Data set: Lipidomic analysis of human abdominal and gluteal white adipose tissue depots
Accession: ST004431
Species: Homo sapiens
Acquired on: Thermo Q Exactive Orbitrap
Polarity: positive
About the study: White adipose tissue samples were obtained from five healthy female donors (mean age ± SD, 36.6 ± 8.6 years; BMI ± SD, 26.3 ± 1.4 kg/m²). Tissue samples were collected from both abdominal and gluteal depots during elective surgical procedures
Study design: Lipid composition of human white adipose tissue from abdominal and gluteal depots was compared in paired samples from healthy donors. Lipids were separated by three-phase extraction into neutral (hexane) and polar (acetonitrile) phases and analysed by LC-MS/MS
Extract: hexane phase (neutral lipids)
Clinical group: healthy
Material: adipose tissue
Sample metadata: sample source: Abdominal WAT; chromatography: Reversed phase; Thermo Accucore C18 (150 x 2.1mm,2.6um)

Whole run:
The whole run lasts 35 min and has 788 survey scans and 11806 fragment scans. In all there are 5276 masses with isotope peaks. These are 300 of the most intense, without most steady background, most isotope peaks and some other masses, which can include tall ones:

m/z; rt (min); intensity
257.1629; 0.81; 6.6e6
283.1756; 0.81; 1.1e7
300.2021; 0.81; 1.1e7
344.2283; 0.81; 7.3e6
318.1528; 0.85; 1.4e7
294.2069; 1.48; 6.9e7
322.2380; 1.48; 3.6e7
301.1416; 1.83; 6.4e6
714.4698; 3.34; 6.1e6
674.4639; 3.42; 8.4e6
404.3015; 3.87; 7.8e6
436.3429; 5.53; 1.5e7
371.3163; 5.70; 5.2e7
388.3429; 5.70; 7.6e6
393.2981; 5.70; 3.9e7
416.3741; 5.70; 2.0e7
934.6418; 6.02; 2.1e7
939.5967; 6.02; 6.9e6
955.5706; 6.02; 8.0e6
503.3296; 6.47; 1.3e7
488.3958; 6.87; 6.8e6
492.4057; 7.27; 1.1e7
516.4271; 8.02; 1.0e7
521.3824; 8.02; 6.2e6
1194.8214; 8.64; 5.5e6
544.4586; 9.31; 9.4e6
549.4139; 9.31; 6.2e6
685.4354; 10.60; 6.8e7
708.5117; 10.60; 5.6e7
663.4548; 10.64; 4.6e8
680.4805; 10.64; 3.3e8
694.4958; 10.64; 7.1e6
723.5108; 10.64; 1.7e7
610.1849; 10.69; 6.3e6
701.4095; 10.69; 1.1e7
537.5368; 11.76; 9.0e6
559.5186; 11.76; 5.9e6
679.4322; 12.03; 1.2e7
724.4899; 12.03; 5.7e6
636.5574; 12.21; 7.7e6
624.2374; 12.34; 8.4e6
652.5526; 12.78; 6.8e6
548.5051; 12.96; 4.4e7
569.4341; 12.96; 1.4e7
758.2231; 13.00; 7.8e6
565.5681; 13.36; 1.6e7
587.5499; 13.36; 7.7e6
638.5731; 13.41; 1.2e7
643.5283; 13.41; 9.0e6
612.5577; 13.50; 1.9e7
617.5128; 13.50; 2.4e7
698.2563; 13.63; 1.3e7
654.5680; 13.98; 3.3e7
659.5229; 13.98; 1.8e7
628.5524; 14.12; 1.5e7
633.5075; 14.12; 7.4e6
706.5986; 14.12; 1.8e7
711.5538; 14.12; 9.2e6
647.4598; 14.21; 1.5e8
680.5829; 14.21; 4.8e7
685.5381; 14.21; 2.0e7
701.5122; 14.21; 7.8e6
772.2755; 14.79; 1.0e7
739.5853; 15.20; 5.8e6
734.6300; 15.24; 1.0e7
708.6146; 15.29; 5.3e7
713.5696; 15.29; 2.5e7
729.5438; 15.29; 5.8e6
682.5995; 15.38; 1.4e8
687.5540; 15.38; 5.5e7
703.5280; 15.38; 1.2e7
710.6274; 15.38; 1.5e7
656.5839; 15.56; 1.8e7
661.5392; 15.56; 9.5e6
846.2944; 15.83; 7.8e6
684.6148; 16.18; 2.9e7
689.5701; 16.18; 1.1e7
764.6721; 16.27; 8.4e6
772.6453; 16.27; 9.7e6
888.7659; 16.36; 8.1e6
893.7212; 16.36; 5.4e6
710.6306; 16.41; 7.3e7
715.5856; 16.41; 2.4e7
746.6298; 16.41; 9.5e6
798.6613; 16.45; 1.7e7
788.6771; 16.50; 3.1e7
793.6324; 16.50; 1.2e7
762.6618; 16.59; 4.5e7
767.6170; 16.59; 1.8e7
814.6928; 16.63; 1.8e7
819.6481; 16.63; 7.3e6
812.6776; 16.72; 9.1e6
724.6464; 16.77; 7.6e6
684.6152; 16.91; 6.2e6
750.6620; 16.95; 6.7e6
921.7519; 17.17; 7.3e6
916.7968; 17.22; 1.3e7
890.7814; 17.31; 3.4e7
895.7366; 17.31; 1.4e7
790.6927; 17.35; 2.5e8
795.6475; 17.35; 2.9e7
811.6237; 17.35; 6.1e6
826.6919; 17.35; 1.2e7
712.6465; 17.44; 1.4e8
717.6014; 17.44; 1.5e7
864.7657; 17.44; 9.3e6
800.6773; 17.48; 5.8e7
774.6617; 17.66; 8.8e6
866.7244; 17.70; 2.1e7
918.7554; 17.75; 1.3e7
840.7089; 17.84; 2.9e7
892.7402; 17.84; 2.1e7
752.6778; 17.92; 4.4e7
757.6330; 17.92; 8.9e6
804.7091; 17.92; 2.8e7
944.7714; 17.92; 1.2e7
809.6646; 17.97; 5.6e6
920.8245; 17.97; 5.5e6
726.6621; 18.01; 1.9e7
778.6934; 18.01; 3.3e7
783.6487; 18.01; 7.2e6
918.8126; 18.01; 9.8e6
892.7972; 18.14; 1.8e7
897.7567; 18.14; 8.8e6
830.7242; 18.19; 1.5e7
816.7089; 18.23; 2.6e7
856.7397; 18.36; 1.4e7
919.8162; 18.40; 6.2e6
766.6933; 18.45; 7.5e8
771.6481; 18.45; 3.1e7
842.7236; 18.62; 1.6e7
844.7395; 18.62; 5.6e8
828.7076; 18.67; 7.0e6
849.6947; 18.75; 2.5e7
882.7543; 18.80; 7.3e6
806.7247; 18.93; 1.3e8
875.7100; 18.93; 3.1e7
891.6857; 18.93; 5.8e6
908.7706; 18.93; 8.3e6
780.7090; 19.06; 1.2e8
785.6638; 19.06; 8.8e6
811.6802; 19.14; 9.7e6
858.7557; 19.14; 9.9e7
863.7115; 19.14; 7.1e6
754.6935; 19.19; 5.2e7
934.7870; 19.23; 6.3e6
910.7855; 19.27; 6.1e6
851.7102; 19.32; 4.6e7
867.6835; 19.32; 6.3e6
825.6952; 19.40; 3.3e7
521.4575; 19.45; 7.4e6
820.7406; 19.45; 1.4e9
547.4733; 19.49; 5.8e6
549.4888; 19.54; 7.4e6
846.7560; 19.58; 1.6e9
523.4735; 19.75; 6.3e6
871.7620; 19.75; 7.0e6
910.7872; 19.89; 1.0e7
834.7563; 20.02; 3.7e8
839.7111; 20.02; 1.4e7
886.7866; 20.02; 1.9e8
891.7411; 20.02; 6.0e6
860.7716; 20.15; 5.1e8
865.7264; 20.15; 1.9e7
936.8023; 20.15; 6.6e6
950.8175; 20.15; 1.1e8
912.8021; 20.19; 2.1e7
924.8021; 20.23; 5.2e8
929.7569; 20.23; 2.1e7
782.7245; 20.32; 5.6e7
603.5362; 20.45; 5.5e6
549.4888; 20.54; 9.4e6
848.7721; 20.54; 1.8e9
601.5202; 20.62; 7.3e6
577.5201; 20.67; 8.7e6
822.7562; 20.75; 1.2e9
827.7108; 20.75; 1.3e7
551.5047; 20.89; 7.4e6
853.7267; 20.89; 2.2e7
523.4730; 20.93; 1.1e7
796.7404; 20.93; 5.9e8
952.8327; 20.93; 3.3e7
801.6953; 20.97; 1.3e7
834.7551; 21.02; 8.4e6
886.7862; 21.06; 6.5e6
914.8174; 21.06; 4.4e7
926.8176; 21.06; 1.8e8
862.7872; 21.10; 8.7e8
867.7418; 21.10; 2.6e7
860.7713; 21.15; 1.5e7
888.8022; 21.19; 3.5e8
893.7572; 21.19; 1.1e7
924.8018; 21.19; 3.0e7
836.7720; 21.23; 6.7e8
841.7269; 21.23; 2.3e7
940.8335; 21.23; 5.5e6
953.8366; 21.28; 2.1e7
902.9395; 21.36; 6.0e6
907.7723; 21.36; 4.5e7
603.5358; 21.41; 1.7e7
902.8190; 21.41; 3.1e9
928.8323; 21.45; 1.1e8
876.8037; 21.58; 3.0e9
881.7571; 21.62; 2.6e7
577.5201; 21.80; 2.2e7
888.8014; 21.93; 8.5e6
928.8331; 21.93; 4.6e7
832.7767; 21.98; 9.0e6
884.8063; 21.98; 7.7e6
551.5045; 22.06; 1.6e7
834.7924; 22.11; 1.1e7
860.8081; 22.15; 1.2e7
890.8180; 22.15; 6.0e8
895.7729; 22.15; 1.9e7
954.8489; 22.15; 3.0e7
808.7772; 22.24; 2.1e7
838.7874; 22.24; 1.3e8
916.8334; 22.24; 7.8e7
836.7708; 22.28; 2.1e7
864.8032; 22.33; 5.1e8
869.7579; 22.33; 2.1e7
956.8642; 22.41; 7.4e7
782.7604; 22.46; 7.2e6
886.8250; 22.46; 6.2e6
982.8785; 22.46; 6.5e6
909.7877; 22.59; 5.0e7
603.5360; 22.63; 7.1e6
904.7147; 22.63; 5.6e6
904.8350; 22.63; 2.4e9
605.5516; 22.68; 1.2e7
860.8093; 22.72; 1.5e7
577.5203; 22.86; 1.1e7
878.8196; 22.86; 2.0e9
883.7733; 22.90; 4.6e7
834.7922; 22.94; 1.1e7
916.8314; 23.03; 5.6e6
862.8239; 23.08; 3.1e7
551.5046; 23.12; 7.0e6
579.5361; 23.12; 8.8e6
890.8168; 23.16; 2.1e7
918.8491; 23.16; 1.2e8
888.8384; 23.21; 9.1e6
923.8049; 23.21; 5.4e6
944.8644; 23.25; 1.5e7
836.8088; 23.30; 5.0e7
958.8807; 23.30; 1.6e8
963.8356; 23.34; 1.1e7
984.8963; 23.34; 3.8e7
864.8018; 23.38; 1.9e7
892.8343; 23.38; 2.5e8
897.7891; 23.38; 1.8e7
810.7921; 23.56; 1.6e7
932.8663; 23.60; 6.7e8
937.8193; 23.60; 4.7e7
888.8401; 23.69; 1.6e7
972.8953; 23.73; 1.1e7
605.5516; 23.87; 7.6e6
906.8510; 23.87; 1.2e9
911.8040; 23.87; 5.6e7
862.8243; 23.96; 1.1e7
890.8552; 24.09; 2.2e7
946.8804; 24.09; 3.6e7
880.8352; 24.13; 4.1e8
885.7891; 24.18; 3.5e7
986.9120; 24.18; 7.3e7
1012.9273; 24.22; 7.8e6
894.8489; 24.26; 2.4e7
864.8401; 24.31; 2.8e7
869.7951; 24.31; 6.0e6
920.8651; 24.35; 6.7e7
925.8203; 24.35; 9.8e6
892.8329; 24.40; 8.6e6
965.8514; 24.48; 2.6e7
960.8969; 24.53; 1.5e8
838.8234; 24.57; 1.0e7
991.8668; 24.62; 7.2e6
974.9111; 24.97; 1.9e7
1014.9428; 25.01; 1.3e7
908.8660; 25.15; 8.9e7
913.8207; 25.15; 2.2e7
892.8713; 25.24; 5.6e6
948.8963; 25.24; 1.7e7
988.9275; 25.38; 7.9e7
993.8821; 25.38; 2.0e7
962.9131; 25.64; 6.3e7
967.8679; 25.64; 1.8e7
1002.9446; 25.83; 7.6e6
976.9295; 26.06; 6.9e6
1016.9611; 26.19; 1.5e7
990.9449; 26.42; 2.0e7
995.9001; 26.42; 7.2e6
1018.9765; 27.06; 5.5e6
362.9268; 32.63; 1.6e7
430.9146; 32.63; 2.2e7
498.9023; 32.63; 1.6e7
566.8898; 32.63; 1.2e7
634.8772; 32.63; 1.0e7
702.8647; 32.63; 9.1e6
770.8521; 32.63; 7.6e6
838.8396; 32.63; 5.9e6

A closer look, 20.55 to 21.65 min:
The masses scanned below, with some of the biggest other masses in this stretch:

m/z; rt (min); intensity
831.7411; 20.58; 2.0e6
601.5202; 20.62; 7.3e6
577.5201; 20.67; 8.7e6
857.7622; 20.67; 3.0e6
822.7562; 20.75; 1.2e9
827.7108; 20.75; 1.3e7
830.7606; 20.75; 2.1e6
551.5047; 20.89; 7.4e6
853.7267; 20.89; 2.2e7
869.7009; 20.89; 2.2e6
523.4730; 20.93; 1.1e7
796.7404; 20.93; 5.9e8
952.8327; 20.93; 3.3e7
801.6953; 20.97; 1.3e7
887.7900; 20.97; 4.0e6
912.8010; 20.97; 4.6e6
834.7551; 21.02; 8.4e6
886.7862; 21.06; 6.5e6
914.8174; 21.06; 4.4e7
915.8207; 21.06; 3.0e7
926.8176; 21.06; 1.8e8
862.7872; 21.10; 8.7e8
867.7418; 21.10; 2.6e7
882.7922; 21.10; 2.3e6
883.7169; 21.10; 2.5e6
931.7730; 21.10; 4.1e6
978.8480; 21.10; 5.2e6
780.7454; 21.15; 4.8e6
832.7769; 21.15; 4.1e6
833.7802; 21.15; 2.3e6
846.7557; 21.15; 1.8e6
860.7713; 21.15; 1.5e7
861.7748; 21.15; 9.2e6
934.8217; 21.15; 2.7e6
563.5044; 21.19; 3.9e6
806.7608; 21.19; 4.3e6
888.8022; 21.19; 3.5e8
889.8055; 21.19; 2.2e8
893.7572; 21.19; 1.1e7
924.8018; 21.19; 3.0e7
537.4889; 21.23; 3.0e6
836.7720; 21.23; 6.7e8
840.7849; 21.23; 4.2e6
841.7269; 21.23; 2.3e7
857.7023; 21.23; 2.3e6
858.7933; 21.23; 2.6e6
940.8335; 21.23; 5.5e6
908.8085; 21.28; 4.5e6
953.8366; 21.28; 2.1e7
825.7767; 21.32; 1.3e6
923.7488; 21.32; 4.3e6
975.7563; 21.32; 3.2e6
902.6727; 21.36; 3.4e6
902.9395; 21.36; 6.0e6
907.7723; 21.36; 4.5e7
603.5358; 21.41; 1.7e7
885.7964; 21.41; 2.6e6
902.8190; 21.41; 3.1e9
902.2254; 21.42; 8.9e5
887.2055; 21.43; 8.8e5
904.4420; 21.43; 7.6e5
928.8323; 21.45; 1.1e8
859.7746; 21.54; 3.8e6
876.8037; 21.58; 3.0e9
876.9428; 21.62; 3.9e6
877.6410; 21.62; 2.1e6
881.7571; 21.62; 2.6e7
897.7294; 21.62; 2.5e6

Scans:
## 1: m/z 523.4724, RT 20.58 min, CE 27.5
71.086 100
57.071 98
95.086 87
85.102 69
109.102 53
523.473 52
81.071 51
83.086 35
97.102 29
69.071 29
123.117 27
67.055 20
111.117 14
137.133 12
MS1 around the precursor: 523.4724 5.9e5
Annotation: Ion formula C33H63O4+; adduct and structure open. Estimated probability 1.00. Class: Glycerolipids.
Annotated peaks:
523.473 = C33H63O4+ precursor
137.133 = C10H17+
111.117 = C8H15+
109.102 = C8H13+
97.102 = C7H13+
95.086 = C7H11+
85.102 = C6H13+
83.086 = C6H11+
81.071 = C6H9+
71.086 = C5H11+
69.071 = C5H9+
67.055 = C5H7+
57.071 = C4H9+

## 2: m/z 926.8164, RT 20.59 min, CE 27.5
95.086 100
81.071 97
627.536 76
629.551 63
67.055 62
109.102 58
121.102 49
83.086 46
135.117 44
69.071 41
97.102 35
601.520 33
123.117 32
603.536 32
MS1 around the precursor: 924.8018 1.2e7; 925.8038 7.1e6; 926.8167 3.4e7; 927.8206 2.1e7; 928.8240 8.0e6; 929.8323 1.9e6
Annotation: triacylglycerol; TG 56:5; C59H104O6; [M+NH4]+.
Annotated peaks:
629.551 = C41H73O4+
627.536 = C41H71O4+
603.536 = C39H71O4+
601.520 = C39H69O4+
109.102 = C8H13+
97.102 = C7H13+
95.086 = C7H11+
83.086 = C6H11+
81.071 = C6H9+
69.071 = C5H9+
67.055 = C5H7+

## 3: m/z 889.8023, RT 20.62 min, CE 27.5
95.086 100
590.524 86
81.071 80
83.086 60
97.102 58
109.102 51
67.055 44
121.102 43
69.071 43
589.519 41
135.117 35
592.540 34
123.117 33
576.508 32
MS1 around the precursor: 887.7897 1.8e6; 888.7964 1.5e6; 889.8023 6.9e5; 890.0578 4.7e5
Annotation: Best ion formula, uncertain: C56H106NO6+.

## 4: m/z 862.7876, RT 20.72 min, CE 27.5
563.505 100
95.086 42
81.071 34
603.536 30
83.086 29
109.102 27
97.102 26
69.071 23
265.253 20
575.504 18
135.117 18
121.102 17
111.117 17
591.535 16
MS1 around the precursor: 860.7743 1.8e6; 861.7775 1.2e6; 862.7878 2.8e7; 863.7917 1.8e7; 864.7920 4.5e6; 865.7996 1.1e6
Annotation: Level 3: TG 51:2 | C54H100O6 | [M+NH4]+. Only the total of carbons and double bonds is known.
Annotated peaks:
603.536 = C39H71O4+
591.535 = C38H71O4+
575.504 = C37H67O4+
563.505 = C36H67O4+
265.253 = C18H33O+
111.117 = C8H15+
109.102 = C8H13+
97.102 = C7H13+
95.086 = C7H11+
83.086 = C6H11+
81.071 = C6H9+
69.071 = C5H9+

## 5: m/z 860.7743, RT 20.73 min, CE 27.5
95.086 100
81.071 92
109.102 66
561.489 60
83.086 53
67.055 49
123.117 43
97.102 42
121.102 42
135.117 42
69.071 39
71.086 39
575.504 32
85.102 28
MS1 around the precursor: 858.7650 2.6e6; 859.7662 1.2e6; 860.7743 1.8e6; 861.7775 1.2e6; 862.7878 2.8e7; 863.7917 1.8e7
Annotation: [M+NH4]+ of TG 51:3, C54H98O6 (rule-based lipid annotation).
Annotated peaks:
575.504 = C37H67O4+
561.489 = C36H65O4+
109.102 = C8H13+
97.102 = C7H13+
95.086 = C7H11+
85.102 = C6H13+
83.086 = C6H11+
81.071 = C6H9+
71.086 = C5H11+
69.071 = C5H9+
67.055 = C5H7+

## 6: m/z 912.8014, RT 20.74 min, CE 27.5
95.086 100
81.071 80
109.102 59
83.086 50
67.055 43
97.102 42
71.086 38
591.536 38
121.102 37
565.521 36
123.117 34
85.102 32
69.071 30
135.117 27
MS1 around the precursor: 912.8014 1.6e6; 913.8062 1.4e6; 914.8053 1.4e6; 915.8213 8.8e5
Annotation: Level 3: TG 55:5 | C58H102O6 | [M+NH4]+. Only the total of carbons and double bonds is known.
Annotated peaks:
591.536 = C38H71O4+
565.521 = C36H69O4+
109.102 = C8H13+
97.102 = C7H13+
95.086 = C7H11+
85.102 = C6H13+
83.086 = C6H11+
81.071 = C6H9+
71.086 = C5H11+
69.071 = C5H9+
67.055 = C5H7+

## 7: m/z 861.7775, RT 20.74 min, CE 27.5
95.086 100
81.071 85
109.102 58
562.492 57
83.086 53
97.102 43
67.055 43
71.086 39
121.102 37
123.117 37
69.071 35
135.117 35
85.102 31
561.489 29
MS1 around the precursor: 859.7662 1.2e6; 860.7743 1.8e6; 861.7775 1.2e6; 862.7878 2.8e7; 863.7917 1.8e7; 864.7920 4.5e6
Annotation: Best ion formula, uncertain: C54H102NO6+.

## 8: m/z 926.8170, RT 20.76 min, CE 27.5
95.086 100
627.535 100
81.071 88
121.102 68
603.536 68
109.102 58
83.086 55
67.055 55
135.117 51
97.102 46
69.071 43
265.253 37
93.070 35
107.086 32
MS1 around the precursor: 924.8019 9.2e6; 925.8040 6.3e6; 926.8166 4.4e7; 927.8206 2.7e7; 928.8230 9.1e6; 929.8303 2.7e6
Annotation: Lipid: TG 56:5 (C59H104O6, [M+NH4]+). Sum composition; the individual chains are not resolved.
Annotated peaks:
627.535 = C41H71O4+
603.536 = C39H71O4+
109.102 = C8H13+
107.086 = C8H11+
97.102 = C7H13+
95.086 = C7H11+
93.070 = C7H9+
83.086 = C6H11+
81.071 = C6H9+
69.071 = C5H9+
67.055 = C5H7+

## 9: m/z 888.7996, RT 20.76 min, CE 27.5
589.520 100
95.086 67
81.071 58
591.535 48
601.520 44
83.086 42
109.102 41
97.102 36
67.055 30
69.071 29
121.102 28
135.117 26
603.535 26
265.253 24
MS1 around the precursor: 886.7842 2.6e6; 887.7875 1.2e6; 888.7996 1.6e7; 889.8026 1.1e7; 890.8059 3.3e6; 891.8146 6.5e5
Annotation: [M+NH4]+ of TG 53:3, C56H102O6 (rule-based lipid annotation).
Annotated peaks:
603.535 = C39H71O4+
601.520 = C39H69O4+
591.535 = C38H71O4+
589.520 = C38H69O4+
109.102 = C8H13+
97.102 = C7H13+
95.086 = C7H11+
83.086 = C6H11+
81.071 = C6H9+
69.071 = C5H9+
67.055 = C5H7+

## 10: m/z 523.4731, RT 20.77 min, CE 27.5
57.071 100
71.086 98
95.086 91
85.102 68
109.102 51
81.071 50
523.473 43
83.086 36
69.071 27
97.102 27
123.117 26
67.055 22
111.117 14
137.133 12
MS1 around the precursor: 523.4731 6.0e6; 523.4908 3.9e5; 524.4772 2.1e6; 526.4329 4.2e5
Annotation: Ion formula C33H63O4+; adduct and structure open. Estimated probability 1.00.
Annotated peaks:
523.473 = C33H63O4+ precursor
137.133 = C10H17+
111.117 = C8H15+
109.102 = C8H13+
97.102 = C7H13+
95.086 = C7H11+
85.102 = C6H13+
83.086 = C6H11+
81.071 = C6H9+
71.086 = C5H11+
69.071 = C5H9+
67.055 = C5H7+
57.071 = C4H9+

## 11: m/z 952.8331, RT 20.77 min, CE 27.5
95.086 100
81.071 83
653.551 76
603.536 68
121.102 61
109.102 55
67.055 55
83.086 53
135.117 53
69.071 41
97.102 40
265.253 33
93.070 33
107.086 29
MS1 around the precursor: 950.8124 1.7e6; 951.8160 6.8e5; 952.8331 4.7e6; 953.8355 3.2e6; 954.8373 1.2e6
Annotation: Level 3: TG 58:6 | C61H106O6 | [M+NH4]+.
Annotated peaks:
653.551 = C43H73O4+
603.536 = C39H71O4+
265.253 = C18H33O+
109.102 = C8H13+
107.086 = C8H11+
97.102 = C7H13+
95.086 = C7H11+
93.070 = C7H9+
83.086 = C6H11+
81.071 = C6H9+
69.071 = C5H9+
67.055 = C5H7+

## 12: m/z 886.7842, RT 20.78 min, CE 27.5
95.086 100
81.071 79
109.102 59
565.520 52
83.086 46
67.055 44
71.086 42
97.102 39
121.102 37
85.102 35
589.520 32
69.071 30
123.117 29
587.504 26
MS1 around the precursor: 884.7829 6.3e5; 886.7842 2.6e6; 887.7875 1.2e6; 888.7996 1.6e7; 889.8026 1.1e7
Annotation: Level 3: TG 53:4 | C56H100O6 | [M+NH4]+.
Annotated peaks:
589.520 = C38H69O4+
587.504 = C38H67O4+
565.520 = C36H69O4+
109.102 = C8H13+
97.102 = C7H13+
95.086 = C7H11+
85.102 = C6H13+
83.086 = C6H11+
81.071 = C6H9+
71.086 = C5H11+
69.071 = C5H9+
67.055 = C5H7+

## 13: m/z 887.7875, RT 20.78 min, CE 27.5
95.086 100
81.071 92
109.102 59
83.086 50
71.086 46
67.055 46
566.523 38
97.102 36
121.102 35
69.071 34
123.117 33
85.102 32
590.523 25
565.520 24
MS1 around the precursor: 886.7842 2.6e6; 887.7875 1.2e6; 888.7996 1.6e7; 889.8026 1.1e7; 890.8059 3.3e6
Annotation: Best ion formula, uncertain: C56H104NO6+.

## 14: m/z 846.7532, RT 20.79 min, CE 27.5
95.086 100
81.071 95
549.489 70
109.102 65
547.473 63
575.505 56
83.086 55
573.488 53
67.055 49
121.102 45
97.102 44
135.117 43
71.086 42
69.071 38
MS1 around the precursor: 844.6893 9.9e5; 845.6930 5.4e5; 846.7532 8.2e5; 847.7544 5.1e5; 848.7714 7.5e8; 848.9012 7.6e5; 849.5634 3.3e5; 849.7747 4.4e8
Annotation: Level 3: TG 50:3 | C53H96O6 | [M+NH4]+.
Annotated peaks:
575.505 = C37H67O4+
573.488 = C37H65O4+
549.489 = C35H65O4+
547.473 = C35H63O4+
109.102 = C8H13+
97.102 = C7H13+
95.086 = C7H11+
83.086 = C6H11+
81.071 = C6H9+
71.086 = C5H11+
69.071 = C5H9+
67.055 = C5H7+

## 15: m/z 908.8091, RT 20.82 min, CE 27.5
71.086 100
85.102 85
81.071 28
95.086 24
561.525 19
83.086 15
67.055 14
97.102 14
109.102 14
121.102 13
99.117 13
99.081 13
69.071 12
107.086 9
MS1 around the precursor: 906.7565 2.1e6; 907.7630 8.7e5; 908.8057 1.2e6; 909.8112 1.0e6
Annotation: C59H106NO5+; most likely C59H102O5 as [M+NH4]+. No structure assigned. This scan alone may not settle the call. Estimated probability 0.92.
Annotated peaks:
561.525 = C37H69O3+
109.102 = C8H13+
107.086 = C8H11+
99.117 = C7H15+
99.081 = C6H11O+
97.102 = C7H13+
95.086 = C7H11+
85.102 = C6H13+
83.086 = C6H11+
81.071 = C6H9+
71.086 = C5H11+
69.071 = C5H9+
67.055 = C5H7+

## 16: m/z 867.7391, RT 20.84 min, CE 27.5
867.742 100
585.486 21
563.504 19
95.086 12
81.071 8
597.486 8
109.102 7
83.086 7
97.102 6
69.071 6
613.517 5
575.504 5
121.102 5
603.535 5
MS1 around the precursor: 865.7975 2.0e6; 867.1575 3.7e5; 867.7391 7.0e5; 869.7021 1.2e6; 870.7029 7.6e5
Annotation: Comes out with scan 4, and the two masses fit one molecule, C54H100O6, as [M+NH4]+ there and [M+Na]+ here. That would make the ion C54H100NaO6+.
Annotated peaks:
867.742 = C54H100NaO6+ precursor
603.535 = C37H72NaO4+
585.486 = C36H66NaO4+
109.102 = C8H13+
97.102 = C7H13+
95.086 = C7H11+
83.086 = C6H11+
81.071 = C6H9+
69.071 = C5H9+

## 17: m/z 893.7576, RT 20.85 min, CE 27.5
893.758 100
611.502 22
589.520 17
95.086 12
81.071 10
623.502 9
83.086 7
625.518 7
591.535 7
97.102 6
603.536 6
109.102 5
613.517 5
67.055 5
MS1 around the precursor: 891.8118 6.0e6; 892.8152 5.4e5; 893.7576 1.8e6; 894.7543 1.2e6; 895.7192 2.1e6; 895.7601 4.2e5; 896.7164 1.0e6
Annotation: Comes out with scan 9, and the two masses fit one molecule, C56H102O6, as [M+NH4]+ there and [M+Na]+ here. That would make the ion C56H102NaO6+.
Annotated peaks:
893.758 = C56H102NaO6+ precursor
625.518 = C39H70NaO4+
623.502 = C39H68NaO4+
611.502 = C38H68NaO4+
591.535 = C36H72NaO4+
109.102 = C8H13+
97.102 = C7H13+
95.086 = C7H11+
83.086 = C6H11+
81.071 = C6H9+
67.055 = C5H7+

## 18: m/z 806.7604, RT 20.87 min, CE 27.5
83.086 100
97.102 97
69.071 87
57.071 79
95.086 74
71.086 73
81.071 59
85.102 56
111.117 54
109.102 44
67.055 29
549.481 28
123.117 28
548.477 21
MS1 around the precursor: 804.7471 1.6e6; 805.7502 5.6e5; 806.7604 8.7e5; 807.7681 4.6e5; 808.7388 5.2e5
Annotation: C51H100NO5+; most likely C51H96O5 as [M+NH4]+. No structure assigned. Estimated probability 0.89.
Annotated peaks:
111.117 = C8H15+
109.102 = C8H13+
97.102 = C7H13+
95.086 = C7H11+
85.102 = C6H13+
83.086 = C6H11+
81.071 = C6H9+
71.086 = C5H11+
69.071 = C5H9+
67.055 = C5H7+
57.071 = C4H9+

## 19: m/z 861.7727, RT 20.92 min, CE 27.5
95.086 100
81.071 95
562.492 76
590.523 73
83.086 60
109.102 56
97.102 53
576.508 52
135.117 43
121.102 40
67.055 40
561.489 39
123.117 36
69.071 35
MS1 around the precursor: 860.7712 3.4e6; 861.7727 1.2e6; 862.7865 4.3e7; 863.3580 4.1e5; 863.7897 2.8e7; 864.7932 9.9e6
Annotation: Best ion formula, uncertain: C54H102NO6+.

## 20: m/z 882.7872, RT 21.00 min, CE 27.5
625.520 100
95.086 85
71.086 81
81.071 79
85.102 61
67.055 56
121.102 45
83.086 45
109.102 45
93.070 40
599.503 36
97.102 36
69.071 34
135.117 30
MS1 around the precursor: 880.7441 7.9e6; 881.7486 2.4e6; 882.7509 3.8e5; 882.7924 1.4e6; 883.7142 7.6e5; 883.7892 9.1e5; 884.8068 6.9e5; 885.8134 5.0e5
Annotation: Fragments with one fitting formula: 109.102 C8H13+, 97.102 C7H13+, 95.086 C7H11+, 93.070 C7H9+, 85.102 C6H13+, 83.086 C6H11+, 81.071 C6H9+, 71.086 C5H11+, 69.071 C5H9+, 67.055 C5H7+. Formula: undetermined. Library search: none.

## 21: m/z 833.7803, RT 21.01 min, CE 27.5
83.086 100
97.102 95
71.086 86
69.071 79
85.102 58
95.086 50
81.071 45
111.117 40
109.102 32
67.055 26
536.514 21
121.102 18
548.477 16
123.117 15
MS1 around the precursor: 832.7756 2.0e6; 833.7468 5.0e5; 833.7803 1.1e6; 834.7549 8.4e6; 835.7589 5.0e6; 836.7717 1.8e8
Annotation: Best ion formula, uncertain: C53H102NO5+.

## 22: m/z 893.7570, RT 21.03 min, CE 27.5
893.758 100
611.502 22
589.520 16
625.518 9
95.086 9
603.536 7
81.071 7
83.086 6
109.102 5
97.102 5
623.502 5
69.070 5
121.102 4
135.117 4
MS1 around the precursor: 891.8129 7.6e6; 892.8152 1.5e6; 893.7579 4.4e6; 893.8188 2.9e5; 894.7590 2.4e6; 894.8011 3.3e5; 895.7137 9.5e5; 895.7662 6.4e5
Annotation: This mass peaks at the same time as that of scan 9, and the two masses fit one molecule, C56H102O6, as [M+NH4]+ there and [M+Na]+ here. So this ion is probably C56H102NaO6+.
Annotated peaks:
893.758 = C56H102NaO6+ precursor
625.518 = C39H70NaO4+
623.502 = C39H68NaO4+
611.502 = C38H68NaO4+
109.102 = C8H13+
97.102 = C7H13+
95.086 = C7H11+
83.086 = C6H11+
81.071 = C6H9+
69.070 = C5H9+

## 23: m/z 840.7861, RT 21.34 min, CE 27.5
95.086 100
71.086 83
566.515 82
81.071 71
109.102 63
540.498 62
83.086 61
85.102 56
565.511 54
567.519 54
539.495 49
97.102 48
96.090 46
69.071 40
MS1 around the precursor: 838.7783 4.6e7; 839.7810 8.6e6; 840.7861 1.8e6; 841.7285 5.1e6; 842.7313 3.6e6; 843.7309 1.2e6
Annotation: Fragments with one fitting formula: 109.102 C8H13+, 97.102 C7H13+, 95.086 C7H11+, 85.102 C6H13+, 83.086 C6H11+, 81.071 C6H9+, 71.086 C5H11+, 69.071 C5H9+. Formula: undetermined. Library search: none.

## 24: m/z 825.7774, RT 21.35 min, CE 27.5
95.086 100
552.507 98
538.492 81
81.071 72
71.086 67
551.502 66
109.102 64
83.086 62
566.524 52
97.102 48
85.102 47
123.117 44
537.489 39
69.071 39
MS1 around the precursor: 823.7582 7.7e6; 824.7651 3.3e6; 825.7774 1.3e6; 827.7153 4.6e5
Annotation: Fragments with one fitting formula: 109.102 C8H13+, 97.102 C7H13+, 95.086 C7H11+, 85.102 C6H13+, 83.086 C6H11+, 81.071 C6H9+, 71.086 C5H11+, 69.071 C5H9+. Formula: undetermined. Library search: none.

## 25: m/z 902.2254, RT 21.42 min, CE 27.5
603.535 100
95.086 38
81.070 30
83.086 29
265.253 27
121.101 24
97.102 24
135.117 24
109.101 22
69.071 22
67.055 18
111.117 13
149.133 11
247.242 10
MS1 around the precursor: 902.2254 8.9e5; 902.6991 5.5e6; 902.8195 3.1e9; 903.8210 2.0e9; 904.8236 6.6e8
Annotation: Fragments with one fitting formula: 111.117 C8H15+, 109.101 C8H13+, 97.102 C7H13+, 95.086 C7H11+, 83.086 C6H11+, 81.070 C6H9+, 69.071 C5H9+, 67.055 C5H7+. Formula: undetermined. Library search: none. The spectrum may be mixed.

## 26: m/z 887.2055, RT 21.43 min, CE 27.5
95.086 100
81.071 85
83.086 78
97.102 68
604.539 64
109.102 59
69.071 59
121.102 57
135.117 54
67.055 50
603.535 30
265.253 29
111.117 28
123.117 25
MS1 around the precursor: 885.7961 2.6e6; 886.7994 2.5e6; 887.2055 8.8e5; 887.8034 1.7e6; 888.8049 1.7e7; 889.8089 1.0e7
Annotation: Fragments with one fitting formula: 111.117 C8H15+, 109.102 C8H13+, 97.102 C7H13+, 95.086 C7H11+, 83.086 C6H11+, 81.071 C6H9+, 69.071 C5H9+, 67.055 C5H7+. Formula: undetermined. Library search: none. The spectrum may be mixed.

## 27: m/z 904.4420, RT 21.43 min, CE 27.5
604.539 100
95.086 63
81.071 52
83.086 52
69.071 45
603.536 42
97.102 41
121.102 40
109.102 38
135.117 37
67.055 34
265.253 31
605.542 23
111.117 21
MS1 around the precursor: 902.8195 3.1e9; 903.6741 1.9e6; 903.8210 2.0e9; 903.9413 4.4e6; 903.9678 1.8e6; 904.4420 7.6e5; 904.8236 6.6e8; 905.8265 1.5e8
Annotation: Fragments with one fitting formula: 111.117 C8H15+, 109.102 C8H13+, 97.102 C7H13+, 95.086 C7H11+, 83.086 C6H11+, 81.071 C6H9+, 69.071 C5H9+, 67.055 C5H7+. Formula: undetermined. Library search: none. The spectrum may be mixed.

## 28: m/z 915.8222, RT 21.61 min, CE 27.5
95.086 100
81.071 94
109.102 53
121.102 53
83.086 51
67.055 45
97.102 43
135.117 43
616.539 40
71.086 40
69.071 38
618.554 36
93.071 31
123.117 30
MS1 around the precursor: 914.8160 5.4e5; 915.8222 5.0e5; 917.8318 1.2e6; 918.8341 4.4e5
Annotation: Best ion formula, uncertain: C58H108NO6+.

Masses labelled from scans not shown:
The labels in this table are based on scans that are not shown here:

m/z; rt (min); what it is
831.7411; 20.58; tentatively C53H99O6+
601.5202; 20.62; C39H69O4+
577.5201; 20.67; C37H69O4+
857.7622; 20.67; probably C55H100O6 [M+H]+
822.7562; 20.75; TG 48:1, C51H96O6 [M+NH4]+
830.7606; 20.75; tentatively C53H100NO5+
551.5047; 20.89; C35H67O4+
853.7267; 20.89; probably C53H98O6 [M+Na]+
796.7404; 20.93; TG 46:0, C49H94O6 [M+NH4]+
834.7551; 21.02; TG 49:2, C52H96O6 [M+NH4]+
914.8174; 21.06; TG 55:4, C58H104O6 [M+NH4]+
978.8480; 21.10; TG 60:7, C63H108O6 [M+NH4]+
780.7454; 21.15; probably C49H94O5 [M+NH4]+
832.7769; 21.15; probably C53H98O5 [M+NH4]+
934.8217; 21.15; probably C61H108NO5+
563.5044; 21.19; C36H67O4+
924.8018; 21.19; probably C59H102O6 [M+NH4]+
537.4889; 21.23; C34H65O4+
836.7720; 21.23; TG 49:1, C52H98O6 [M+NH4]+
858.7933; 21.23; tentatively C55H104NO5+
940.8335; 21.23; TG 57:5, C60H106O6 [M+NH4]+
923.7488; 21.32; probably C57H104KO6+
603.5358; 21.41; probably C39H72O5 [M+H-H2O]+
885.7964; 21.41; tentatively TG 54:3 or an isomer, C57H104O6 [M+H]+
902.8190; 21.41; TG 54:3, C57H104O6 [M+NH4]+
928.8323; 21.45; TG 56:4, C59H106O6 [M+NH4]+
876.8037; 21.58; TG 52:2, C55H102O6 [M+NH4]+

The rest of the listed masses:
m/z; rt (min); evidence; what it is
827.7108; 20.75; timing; probably [M+Na]+ of the molecule that gives 822.7562 (TG 48:1)
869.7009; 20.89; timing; probably [M+K]+ of the molecule that gives 853.7267 (C53H98O6)
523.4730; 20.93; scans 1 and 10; C33H63O4+
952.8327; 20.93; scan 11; TG 58:6, C61H106O6 [M+NH4]+
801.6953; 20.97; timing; probably [M+Na]+ of the molecule that gives 796.7404 (TG 46:0)
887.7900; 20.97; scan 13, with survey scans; probably an isotope peak of 886.7862
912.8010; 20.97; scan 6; TG 55:5, C58H102O6 [M+NH4]+
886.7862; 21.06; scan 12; TG 53:4, C56H100O6 [M+NH4]+
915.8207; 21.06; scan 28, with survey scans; probably an isotope peak of 914.8174
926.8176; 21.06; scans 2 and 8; TG 56:5, C59H104O6 [M+NH4]+
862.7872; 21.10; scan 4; TG 51:2, C54H100O6 [M+NH4]+
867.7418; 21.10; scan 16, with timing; probably [M+Na]+ of the molecule that gives 862.7872 (TG 51:2)
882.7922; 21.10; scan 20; unassigned
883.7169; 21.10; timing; probably [M+K]+ of the molecule that gives 862.7872 (TG 51:2)
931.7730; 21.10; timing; probably [M+Na]+ of the molecule that gives 926.8176 (TG 56:5)
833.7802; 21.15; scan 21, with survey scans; probably an isotope peak of 832.7769
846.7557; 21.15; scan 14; TG 50:3, C53H96O6 [M+NH4]+
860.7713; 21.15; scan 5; TG 51:3, C54H98O6 [M+NH4]+
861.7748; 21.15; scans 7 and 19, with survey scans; probably an isotope peak of 860.7713
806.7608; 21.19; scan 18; probably C51H96O5 [M+NH4]+
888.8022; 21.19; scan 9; TG 53:3, C56H102O6 [M+NH4]+
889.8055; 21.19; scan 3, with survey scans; probably an isotope peak of 888.8022
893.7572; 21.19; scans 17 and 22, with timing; probably [M+Na]+ of the molecule that gives 888.8022 (TG 53:3)
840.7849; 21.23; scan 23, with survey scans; probably an isotope peak of 836.7720
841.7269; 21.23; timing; probably [M+Na]+ of the molecule that gives 836.7720 (TG 49:1)
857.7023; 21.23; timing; probably [M+K]+ of the molecule that gives 836.7720 (TG 49:1)
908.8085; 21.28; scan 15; probably C59H102O5 [M+NH4]+
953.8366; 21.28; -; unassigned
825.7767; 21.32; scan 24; unassigned
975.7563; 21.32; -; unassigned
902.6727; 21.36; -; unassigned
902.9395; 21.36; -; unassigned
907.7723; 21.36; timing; probably [M+Na]+ of the molecule that gives 902.8190 (TG 54:3)
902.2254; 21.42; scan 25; unassigned
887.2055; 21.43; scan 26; unassigned
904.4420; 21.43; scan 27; unassigned
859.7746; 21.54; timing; probably [M+H]+ of the molecule that gives 876.8037 (TG 52:2)
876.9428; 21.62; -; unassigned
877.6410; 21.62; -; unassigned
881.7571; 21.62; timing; probably [M+Na]+ of the molecule that gives 876.8037 (TG 52:2)
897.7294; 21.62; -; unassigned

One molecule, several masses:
- At 20.75 min, 2 masses probably come from one molecule, TG 48:1 (C51H96O6): 822.7562 [M+NH4]+ and 827.7108 [M+Na]+.
- At 20.89 min, 2 masses probably come from one molecule, C53H98O6: 853.7267 [M+Na]+ and 869.7009 [M+K]+.
- At 20.93 min, 2 masses probably come from one molecule, TG 46:0 (C49H94O6): 796.7404 [M+NH4]+ and 801.6953 [M+Na]+.
- At 21.06 min, 2 masses probably come from one molecule, TG 56:5 (C59H104O6): 926.8176 [M+NH4]+ and 931.7730 [M+Na]+.
- At 21.10 min, 3 masses probably come from one molecule, TG 51:2 (C54H100O6): 862.7872 [M+NH4]+, 867.7418 [M+Na]+ and 883.7169 [M+K]+.
- At 21.19 min, 2 masses probably come from one molecule, TG 53:3 (C56H102O6): 888.8022 [M+NH4]+ and 893.7572 [M+Na]+.
- At 21.23 min, 3 masses probably come from one molecule, TG 49:1 (C52H98O6): 836.7720 [M+NH4]+, 841.7269 [M+Na]+ and 857.7023 [M+K]+.
- At 21.41 min, 2 masses probably come from one molecule, TG 54:3 (C57H104O6): 902.8190 [M+NH4]+ and 907.7723 [M+Na]+.
- At 21.58 min, 3 masses probably come from one molecule, TG 52:2 (C55H102O6): 876.8037 [M+NH4]+, 859.7746 [M+H]+ and 881.7571 [M+Na]+.